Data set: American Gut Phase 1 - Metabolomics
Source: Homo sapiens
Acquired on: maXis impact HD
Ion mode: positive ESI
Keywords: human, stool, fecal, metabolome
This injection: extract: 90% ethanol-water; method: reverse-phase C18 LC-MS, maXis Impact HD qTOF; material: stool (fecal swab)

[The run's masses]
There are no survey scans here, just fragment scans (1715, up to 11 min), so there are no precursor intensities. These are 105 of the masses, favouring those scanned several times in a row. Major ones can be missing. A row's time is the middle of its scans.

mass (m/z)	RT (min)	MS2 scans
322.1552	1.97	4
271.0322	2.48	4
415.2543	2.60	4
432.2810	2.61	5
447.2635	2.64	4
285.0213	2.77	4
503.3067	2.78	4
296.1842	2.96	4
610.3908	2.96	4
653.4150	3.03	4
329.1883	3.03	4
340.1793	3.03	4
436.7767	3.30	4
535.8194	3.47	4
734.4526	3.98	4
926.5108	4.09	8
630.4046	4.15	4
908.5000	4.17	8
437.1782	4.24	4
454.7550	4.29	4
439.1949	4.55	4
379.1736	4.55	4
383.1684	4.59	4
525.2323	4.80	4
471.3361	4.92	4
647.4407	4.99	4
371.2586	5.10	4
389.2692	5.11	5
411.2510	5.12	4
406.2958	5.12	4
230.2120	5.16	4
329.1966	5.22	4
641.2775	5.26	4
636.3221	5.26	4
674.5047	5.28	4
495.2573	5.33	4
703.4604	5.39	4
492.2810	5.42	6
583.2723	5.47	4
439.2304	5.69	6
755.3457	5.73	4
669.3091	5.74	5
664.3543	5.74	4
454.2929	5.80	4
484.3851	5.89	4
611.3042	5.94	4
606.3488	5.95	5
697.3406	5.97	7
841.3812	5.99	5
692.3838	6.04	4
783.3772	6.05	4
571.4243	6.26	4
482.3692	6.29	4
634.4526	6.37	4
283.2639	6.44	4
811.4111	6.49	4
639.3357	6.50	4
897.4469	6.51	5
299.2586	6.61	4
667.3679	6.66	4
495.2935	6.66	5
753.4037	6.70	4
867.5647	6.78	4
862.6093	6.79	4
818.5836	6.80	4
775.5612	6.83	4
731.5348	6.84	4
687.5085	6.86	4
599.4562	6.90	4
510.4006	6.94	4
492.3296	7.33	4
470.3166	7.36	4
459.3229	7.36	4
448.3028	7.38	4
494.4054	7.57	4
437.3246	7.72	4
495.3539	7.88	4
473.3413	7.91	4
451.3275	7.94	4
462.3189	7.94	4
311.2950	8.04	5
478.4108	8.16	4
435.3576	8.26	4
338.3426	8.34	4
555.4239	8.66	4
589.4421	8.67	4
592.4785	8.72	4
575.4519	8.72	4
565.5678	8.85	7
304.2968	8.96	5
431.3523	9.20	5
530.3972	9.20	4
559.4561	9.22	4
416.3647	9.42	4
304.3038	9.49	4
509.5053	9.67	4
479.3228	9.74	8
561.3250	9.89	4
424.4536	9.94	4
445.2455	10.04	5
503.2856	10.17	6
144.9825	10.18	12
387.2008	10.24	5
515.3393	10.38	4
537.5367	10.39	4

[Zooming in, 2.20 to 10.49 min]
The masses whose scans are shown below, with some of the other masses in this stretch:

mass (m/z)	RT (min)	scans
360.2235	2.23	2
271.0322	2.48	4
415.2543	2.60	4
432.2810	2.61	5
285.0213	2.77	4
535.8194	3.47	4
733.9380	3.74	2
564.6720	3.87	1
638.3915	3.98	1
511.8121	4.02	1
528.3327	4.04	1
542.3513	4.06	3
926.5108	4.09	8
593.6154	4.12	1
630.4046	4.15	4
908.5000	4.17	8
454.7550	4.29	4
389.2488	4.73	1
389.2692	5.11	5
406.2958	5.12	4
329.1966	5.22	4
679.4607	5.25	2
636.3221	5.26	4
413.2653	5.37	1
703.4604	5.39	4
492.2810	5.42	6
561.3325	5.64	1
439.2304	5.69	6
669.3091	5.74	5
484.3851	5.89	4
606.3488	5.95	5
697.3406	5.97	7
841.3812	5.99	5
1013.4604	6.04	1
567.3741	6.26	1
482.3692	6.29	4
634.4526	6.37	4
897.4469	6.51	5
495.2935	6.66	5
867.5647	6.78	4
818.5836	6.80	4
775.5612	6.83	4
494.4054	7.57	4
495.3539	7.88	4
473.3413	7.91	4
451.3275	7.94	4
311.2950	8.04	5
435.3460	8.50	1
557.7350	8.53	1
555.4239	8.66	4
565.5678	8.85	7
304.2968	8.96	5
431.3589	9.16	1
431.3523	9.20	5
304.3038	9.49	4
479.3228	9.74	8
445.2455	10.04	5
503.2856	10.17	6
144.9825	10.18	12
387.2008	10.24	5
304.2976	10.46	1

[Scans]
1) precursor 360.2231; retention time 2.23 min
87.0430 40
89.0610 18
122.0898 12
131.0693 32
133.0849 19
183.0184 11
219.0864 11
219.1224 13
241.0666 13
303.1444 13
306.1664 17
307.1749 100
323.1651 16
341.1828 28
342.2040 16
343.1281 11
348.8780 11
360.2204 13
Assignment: Low-mass fragments fit 87.0430 C4H7O2+.

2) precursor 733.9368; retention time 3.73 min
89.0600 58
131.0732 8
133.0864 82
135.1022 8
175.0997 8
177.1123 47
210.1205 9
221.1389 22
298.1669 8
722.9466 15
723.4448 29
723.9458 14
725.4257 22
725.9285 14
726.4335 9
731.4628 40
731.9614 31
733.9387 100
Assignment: Low-mass fragments fit 135.1022 C6H15O3+, 89.0600 C4H9O2+. Commonly read as 89.0600 (polyethylene glycol unit), though other structures fit.

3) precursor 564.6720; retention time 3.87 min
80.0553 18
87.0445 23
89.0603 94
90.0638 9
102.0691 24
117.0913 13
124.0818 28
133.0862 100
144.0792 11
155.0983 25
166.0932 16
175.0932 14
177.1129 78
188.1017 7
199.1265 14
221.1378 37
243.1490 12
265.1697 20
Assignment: Low-mass fragments fit 117.0913 C6H13O2+, 89.0603 C4H9O2+, 87.0445 C4H7O2+. Commonly read as 89.0603 (polyethylene glycol unit), though other structures fit.

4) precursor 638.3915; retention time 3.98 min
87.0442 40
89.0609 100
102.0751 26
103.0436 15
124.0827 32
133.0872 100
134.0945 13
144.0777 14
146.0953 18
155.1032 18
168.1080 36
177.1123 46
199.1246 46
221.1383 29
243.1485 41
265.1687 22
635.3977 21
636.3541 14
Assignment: Best ion formula, uncertain: C27H60NO15+. This scan alone may not settle the call.

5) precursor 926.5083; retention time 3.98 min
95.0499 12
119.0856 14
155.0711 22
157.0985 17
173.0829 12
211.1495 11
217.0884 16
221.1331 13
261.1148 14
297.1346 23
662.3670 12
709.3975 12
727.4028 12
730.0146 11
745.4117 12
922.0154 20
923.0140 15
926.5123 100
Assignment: Likely Amphotericin A, CC1C=CC=CCCC=CC=CC=CC=CC(OC2OC(C)C(O)C(N)C2O)CC2OC(O)(CC(O)CC(O)C(O)CCC(O)CC(O)CC(=O)OC(C)C(C)C1O)CC(O)C2C(=O)O or a close isomer (C47H75NO17, [M+H]+). Estimated probability 0.79.
Peaks:
745.4117 C41H61O12+
709.3975 C34H61O15+
297.1346 C18H19NO3+•
261.1148 C18H15NO+•
221.1331 C17H17+
217.0884 C16H11N+•
173.0829 C11H11NO+•
119.0856 C9H11+
95.0499 C6H7O+

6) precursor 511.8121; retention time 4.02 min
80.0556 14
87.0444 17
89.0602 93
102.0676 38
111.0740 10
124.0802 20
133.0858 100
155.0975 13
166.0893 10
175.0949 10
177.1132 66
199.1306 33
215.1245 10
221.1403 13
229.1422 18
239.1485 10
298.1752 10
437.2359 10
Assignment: Low-mass fragments fit 89.0602 C4H9O2+, 87.0444 C4H7O2+. Commonly read as 89.0602 (polyethylene glycol unit), though other structures fit.

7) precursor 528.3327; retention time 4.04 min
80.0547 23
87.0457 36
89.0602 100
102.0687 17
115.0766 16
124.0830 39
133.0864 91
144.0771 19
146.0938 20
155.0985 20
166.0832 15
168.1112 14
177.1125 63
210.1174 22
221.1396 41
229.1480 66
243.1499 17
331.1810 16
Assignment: Low-mass fragments fit 89.0602 C4H9O2+. Commonly read as 89.0602 (polyethylene glycol unit), though other structures fit.

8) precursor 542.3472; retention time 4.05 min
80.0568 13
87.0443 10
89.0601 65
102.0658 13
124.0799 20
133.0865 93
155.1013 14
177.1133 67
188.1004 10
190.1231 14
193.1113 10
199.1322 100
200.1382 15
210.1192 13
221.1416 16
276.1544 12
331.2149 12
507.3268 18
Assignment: Best ion formula, uncertain: C30H49NNaO6+. This ion alone may not settle the call. Estimated probability 0.52.
Peaks:
331.2149 C20H29NO3+•
221.1416 C13H19NO2+•
199.1322 C11H19O3+
190.1231 C12H16NO+
87.0443 C4H7O2+

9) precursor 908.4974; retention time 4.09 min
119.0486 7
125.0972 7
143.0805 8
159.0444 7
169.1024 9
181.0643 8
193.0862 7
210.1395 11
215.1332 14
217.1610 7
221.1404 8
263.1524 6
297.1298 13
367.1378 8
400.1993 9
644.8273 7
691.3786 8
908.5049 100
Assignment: Best ion formula, uncertain: C47H74NO16+.

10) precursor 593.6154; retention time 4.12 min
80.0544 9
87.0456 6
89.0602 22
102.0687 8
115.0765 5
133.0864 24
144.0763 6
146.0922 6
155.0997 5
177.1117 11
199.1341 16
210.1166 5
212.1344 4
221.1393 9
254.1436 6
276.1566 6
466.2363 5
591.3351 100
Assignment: Low-mass fragments fit 144.0763 C5H10N3O2+, 89.0602 C4H9O2+. Commonly read as 89.0602 (polyethylene glycol unit), though other structures fit.

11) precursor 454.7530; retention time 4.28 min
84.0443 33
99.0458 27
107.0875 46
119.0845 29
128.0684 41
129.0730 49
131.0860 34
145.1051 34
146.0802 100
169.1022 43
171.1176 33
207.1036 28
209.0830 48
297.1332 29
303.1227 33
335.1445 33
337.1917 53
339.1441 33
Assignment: Low-mass fragments fit 146.0802 C6H12NO3+, 131.0860 C10H11+, 119.0845 C9H11+, 84.0443 C4H6NO+. Commonly read as 84.0443 (glutamate or glutamine fragment), though other structures fit.

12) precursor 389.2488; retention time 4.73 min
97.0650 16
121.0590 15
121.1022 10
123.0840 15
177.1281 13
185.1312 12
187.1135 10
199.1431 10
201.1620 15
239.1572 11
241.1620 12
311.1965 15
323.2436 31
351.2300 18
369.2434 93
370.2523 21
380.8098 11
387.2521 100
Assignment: Neutral losses: HF to 369.2434. Low-mass fragments fit 97.0650 C6H9O+.

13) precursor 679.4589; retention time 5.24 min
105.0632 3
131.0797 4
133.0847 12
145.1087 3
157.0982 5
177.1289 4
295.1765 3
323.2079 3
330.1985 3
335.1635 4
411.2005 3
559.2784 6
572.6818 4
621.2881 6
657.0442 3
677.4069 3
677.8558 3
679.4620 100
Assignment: Best ion formula, uncertain: C33H68NaO12+. This ion alone may not settle the call.

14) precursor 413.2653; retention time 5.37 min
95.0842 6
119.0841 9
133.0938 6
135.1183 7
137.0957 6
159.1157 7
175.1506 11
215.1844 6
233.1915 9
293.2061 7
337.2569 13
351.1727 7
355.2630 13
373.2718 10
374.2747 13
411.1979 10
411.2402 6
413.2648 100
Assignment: Best ion formula, uncertain: C24H38NaO4+.

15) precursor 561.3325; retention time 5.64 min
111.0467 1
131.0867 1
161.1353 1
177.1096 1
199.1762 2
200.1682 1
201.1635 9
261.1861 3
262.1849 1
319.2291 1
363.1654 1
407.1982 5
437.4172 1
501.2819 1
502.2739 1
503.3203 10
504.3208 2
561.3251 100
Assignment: Unknown.

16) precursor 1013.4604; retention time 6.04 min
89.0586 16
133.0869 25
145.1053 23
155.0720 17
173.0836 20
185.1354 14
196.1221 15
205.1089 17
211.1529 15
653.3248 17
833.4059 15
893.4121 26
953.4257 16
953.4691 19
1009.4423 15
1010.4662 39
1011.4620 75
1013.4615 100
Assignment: Low-mass fragments fit 89.0586 C4H9O2+. Commonly read as 89.0586 (polyethylene glycol unit), though other structures fit.

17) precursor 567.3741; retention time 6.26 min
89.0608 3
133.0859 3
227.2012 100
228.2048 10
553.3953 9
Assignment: [M+H]+ of C28H54O11; a weak lead is CCCCCCCCCCCC(=O)OCCOCCOCCOCCOCCOCCOCCOCC(=O)O or something close to it. Estimated probability 0.68.
Peaks:
227.2012 C14H27O2+

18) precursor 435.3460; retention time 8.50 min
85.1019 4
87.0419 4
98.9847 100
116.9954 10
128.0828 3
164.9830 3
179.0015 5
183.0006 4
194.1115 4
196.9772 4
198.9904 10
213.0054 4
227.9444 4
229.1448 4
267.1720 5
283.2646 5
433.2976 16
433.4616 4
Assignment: Best ion formula, uncertain: C25H48NaO4+. This ion alone may not settle the call. Estimated probability 0.57.
Peaks:
85.1019 C6H13+

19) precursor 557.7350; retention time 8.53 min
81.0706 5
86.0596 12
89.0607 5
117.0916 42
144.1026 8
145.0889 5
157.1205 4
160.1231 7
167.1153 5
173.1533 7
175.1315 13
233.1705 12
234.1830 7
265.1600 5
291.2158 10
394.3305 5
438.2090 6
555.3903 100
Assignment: Low-mass fragments fit 117.0916 C6H13O2+, 86.0596 C4H8NO+.

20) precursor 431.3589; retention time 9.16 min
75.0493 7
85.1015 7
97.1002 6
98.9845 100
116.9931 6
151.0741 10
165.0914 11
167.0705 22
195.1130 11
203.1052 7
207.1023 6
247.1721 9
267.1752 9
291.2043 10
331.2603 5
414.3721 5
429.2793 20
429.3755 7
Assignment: Low-mass fragments fit 165.0914 C10H13O2+, 97.1002 C7H13+, 85.1015 C6H13+.

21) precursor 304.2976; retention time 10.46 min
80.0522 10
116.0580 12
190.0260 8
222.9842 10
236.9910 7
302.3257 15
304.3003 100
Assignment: Best ion formula, uncertain: C21H38N+. This scan alone may not settle the call.

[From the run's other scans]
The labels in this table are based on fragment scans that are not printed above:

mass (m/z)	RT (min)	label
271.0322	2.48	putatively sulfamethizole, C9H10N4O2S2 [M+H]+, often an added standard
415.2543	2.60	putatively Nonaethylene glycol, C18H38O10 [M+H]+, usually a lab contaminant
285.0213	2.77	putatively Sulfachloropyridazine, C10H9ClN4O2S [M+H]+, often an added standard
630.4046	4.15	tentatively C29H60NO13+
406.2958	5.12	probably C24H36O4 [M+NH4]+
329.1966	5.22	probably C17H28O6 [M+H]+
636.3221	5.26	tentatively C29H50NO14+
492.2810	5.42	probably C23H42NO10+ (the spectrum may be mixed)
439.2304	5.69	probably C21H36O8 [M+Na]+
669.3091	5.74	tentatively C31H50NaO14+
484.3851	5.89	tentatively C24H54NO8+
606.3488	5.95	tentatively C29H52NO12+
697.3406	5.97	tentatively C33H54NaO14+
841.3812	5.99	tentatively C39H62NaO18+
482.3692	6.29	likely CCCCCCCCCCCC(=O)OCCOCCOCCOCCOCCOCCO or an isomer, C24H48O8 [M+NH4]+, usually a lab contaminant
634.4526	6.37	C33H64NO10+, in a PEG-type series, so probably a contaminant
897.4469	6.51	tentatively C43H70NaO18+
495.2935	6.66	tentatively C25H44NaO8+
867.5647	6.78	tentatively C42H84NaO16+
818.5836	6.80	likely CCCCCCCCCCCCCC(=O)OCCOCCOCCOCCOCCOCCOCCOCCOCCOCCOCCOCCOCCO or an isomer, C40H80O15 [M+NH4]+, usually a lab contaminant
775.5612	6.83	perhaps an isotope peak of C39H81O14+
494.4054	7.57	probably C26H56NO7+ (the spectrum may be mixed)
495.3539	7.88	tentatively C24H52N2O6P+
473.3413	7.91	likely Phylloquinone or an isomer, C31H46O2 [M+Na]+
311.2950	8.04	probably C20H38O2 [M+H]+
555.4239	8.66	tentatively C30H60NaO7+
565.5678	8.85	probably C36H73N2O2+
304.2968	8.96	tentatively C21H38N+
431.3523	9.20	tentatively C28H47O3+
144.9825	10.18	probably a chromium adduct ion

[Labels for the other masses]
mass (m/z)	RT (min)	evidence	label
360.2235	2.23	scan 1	not assigned
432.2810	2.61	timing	probably [M+NH4]+ of the molecule that gives 415.2543 (putatively Nonaethylene glycol), usually a lab contaminant
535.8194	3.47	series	probably an ethoxylated polymer, one of a series with steps of C2H4O
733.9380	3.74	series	probably an ethoxylated polymer, one of a series with steps of C2H4O
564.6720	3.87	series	probably an ethoxylated polymer, one of a series with steps of C2H4O
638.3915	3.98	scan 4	tentatively C27H60NO15+
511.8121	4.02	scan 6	not assigned
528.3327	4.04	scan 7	not assigned
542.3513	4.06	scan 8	tentatively C30H49NNaO6+
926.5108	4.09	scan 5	likely Amphotericin A or an isomer, C47H75NO17 [M+H]+
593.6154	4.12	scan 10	not assigned
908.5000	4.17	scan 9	tentatively C47H74NO16+
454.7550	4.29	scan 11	not assigned
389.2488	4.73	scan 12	not assigned
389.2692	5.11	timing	probably [M+H]+ of the molecule that gives 406.2958 (C24H36O4)
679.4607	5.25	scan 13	tentatively C33H68NaO12+
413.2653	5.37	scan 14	tentatively C24H38NaO4+
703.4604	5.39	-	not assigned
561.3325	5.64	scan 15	not assigned
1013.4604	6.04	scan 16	not assigned
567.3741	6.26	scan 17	tentatively CCCCCCCCCCCC(=O)OCCOCCOCCOCCOCCOCCOCCOCC(=O)O or an isomer, C28H54O11 [M+H]+, usually a lab contaminant
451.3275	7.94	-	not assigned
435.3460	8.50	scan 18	tentatively C25H48NaO4+
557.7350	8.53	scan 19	not assigned
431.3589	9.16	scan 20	not assigned
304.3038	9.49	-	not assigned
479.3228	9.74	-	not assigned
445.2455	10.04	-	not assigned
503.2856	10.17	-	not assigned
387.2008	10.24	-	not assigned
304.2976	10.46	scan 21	tentatively C21H38N+

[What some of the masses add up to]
- At 2.60 min, 2 masses probably come from one molecule, putatively Nonaethylene glycol (C18H38O10), usually a lab contaminant: 415.2543 [M+H]+ and 432.2810 [M+NH4]+.
- At 5.12 min, 2 masses probably come from one molecule, C24H36O4: 406.2958 [M+NH4]+ and 389.2692 [M+H]+.